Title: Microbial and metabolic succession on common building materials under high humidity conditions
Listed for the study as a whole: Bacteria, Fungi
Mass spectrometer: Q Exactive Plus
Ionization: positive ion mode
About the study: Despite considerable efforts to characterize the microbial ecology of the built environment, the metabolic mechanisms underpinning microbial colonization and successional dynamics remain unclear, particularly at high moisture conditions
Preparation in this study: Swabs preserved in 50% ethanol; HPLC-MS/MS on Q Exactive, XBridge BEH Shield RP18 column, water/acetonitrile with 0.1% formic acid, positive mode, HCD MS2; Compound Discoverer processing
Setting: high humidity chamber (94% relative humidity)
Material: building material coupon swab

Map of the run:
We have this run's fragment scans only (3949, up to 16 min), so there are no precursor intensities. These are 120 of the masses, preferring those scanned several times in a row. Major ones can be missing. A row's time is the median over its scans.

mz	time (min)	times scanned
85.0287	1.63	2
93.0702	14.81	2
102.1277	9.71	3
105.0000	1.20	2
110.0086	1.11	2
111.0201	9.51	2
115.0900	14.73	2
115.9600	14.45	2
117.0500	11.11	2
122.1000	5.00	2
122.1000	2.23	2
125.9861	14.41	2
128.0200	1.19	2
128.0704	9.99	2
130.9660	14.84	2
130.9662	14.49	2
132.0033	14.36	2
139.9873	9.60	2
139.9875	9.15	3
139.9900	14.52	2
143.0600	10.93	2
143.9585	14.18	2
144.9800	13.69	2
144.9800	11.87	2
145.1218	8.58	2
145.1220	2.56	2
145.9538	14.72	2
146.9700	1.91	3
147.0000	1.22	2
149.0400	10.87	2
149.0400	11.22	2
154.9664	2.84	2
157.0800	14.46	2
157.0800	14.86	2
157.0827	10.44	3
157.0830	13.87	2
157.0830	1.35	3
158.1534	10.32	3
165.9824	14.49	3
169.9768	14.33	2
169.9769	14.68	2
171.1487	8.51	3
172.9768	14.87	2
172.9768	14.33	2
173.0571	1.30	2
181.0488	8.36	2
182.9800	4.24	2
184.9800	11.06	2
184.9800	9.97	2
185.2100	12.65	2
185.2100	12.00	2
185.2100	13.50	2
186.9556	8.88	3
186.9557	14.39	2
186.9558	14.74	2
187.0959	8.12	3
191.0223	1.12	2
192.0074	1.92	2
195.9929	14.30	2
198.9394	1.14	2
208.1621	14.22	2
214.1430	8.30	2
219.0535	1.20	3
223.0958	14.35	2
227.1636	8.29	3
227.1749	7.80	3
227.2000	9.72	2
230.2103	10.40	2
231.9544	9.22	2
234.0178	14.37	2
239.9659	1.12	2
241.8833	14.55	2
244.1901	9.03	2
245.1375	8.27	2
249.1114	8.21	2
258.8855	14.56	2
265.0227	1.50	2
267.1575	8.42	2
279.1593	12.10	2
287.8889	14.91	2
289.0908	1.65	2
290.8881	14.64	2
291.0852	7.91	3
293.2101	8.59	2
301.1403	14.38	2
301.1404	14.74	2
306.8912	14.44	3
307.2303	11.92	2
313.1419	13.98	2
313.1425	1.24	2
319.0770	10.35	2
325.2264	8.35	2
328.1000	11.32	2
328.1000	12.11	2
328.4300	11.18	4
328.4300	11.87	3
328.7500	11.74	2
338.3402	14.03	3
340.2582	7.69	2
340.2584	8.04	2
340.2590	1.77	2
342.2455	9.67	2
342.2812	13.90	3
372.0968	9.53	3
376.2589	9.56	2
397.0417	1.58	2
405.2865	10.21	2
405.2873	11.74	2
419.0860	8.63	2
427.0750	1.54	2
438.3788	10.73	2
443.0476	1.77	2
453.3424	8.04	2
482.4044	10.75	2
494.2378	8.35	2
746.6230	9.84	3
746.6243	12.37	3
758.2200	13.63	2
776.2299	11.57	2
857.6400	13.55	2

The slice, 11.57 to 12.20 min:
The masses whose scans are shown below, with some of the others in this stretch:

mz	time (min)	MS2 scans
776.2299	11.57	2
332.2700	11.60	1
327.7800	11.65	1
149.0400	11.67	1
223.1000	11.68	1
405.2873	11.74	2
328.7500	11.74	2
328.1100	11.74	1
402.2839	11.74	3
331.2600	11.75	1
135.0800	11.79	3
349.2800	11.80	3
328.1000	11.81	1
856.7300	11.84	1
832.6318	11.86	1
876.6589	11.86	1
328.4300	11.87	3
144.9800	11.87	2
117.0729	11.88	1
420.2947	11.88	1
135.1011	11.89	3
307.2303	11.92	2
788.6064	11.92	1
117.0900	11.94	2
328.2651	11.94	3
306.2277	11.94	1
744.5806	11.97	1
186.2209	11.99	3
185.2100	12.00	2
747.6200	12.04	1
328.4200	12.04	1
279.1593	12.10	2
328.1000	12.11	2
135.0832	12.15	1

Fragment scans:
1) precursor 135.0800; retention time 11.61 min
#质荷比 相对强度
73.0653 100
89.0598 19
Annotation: Ion formula C9H11O+; adduct and structure open.

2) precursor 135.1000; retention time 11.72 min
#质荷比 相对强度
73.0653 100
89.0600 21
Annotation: Likely 2-(2-Ethoxyethoxy)ethanol, CCOCCOCCO (C6H14O3, [M+H]+). (p = 0.80). Likely class: Organooxygen compounds.
Structure candidates for C6H14O3 [M+H]+, most likely first: 2-(2-Ethoxyethoxy)ethanol, CCOCCOCCO: 0.80; something else: 0.20
Fragment ions: 73.0653: C4H9O+ loss of C2H6O2; 89.0600: C4H9O2+ loss of C2H6O

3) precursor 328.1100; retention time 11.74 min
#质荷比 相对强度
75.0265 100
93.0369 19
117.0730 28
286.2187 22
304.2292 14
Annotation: Ranked ion formulas (unconfirmed): C17H18N3O2S+ 0.41.

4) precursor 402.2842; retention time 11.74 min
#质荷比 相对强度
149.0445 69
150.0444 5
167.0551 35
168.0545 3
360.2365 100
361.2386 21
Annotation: Likely siloxane background ion. (p = 0.95)

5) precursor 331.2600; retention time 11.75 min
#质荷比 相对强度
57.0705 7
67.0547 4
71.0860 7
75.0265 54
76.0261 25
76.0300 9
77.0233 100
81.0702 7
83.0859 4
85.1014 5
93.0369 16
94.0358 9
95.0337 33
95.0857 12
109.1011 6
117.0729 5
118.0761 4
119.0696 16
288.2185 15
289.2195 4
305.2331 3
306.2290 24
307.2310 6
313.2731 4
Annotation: Fragments with one fitting formula: 119.0696 C5H11O3+, 109.1011 C8H13+, 95.0857 C7H11+, 81.0702 C6H9+, 77.0233 C2H5O3+, 71.0860 C5H11+, 57.0705 C4H9+.

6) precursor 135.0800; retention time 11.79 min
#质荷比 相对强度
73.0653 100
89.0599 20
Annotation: Ion formula C9H11O+; adduct and structure open.

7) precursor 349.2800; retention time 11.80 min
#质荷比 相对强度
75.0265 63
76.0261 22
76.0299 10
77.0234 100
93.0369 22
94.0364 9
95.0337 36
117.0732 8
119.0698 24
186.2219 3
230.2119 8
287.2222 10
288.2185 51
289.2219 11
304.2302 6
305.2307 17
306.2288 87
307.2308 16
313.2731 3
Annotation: Fragments with one fitting formula: 119.0698 C5H11O3+, 77.0234 C2H5O3+.

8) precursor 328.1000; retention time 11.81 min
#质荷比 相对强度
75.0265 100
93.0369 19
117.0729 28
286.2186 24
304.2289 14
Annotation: Ranked ion formulas (unconfirmed): C18H18NO3S+ 0.42.

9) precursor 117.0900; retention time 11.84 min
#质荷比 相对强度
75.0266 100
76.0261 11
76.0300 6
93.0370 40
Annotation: Ion formula C6H13O2+; adduct and structure open. This scan alone may not settle the call. Some main peaks are unassigned, so the spectrum may be mixed.

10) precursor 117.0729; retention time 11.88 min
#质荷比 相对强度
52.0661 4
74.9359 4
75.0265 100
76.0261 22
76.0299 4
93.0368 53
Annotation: Ion formula C6H13S+; adduct and structure open. (p = 0.99).
Fragment ions: 75.0265: C3H7S+ loss of C3H6

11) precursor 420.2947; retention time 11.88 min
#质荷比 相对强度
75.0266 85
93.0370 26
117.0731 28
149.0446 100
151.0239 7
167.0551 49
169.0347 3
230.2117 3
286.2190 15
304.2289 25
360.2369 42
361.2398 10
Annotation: Ranked ion formulas (unconfirmed): C22H46NO2S2+ 0.67. The first would be C22H45NO2S2 as [M+H]+. Assuming C22H46NO2S2+: assigned ions: 360.2369 C19H38NOS2+, 304.2289 C16H34NO2S+, 286.2190 C16H32NOS+, 167.0551 C6H15OS2+, 151.0239 C5H11OS2+, 149.0446 C6H13S2+, 117.0731 C6H13S+, 93.0370 C3H9OS+, 75.0266 C3H7S+.

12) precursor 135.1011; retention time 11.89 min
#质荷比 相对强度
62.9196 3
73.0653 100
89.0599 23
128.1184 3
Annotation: Likely 2-(2-Ethoxyethoxy)ethanol, CCOCCOCCO (C6H14O3, [M+H]+). (p = 0.78).
Structure candidates for C6H14O3 [M+H]+, most likely first: 2-(2-Ethoxyethoxy)ethanol, CCOCCOCCO: 0.78; something else: 0.22
Fragment ions: 73.0653: C4H9O+ loss of C2H6O2; 89.0599: C4H9O2+ loss of C2H6O

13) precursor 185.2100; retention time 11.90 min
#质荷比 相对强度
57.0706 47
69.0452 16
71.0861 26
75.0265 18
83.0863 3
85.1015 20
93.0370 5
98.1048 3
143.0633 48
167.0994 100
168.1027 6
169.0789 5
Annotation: Unassigned.

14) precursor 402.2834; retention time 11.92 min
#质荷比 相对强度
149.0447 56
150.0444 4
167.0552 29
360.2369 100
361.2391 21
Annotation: Likely siloxane background ion. (p = 0.95)

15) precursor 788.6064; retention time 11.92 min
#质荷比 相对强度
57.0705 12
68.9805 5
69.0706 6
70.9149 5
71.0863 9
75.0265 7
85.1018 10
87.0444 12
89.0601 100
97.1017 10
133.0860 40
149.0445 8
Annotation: Likely formula C40H82O13 ([M+NH4]+, ion C40H86NO13+). (p = 0.96). Likely class: Organooxygen compounds.
Structure candidates for C40H82O13 [M+NH4]+, most likely first: CCCCCCCCCCCCCCCCOCCOCCOCCOCCOCCOCCOCCOCCOCCOCCOCCOCCO: 0.48; CCCCCCCCCCCCC(CC)COCCOCCOCCOCCOCCOCCOCCOCCOCCOCCOCCOCCO: 0.03; something else: 0.49
Fragment ions: 57.0705: C4H9+; 69.0706: C5H9+; 71.0863: C5H11+; 85.1018: C6H13+; 87.0444: C4H7O2+; 89.0601: C4H9O2+; 97.1017: C7H13+; 133.0860: C6H13O3+; 149.0445: C5H9O5+

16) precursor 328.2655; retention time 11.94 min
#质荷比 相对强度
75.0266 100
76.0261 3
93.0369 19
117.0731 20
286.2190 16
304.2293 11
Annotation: Ranked ion formulas (unconfirmed): C19H38NOS+ 0.35. Losses from the precursor: C3H6 to 286.2190.

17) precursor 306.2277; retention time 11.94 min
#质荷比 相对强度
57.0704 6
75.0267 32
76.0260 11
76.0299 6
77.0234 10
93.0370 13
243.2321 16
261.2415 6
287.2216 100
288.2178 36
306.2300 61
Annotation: Losses from the precursor: H2O to 288.2178. Fragments with one fitting formula: 77.0234 C2H5O3+, 57.0704 C4H9+.

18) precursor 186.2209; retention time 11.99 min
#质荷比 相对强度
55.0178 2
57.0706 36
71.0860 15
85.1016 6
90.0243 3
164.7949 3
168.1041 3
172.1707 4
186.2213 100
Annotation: Ion formula C12H28N+; adduct and structure open. (p = 1.00).
Fragment ions: 57.0706: C4H9+; 71.0860: C5H11+; 85.1016: C6H13+; 186.2213: C12H28N+ (precursor)

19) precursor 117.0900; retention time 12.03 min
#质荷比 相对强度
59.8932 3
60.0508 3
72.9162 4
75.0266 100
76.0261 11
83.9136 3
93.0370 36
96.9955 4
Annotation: Tentative composition C6H13O2+. This scan alone may not settle the call. Some main peaks are unassigned, so the spectrum may be mixed.

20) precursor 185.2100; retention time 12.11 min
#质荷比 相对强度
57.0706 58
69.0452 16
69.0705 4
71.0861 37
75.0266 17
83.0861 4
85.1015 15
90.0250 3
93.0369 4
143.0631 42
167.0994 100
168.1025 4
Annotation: No annotation.

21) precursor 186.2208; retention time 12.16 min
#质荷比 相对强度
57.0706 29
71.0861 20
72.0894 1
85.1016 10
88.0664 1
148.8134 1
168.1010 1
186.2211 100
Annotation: Ion formula C12H28N+; adduct and structure open. (p = 1.00).
Fragment ions: 57.0706: C4H9+; 71.0861: C5H11+; 85.1016: C6H13+; 186.2211: C12H28N+ (precursor)

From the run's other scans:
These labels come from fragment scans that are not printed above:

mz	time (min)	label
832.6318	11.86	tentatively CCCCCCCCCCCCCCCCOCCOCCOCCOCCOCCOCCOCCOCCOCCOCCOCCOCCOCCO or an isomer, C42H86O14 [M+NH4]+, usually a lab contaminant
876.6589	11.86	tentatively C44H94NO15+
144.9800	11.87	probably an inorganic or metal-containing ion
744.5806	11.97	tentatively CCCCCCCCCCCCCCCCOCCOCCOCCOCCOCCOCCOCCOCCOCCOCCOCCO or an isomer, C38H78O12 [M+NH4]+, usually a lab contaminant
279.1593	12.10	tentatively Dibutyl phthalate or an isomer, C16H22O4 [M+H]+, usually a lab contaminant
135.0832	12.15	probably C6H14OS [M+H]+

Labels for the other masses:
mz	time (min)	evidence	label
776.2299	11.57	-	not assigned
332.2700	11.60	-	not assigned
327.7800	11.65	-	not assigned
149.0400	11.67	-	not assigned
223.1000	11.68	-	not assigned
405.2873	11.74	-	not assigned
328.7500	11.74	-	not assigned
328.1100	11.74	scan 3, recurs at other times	not assigned (perhaps background, or a peak's tail)
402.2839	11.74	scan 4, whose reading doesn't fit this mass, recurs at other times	not assigned (perhaps background, or a peak's tail)
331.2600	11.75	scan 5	not assigned
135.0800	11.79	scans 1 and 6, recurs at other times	probably C9H11O+ (perhaps background, or a peak's tail)
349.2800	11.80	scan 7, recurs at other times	not assigned (perhaps background, or a peak's tail)
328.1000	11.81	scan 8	not assigned
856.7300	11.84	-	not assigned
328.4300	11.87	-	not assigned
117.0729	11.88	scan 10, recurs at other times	C6H13S+ (perhaps background, or a peak's tail)
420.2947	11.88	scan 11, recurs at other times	not assigned (perhaps background, or a peak's tail)
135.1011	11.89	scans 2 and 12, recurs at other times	likely 2-(2-Ethoxyethoxy)ethanol, C6H14O3 [M+H]+, usually a lab contaminant (perhaps background, or a peak's tail)
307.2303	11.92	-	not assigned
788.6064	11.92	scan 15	probably C40H82O13 [M+NH4]+
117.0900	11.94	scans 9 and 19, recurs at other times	probably C6H13O2+ (the spectrum may be mixed) (perhaps background, or a peak's tail)
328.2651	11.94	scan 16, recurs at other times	not assigned (perhaps background, or a peak's tail)
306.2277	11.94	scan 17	not assigned
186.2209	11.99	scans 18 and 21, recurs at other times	C12H28N+ (perhaps background, or a peak's tail)
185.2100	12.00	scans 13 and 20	not assigned
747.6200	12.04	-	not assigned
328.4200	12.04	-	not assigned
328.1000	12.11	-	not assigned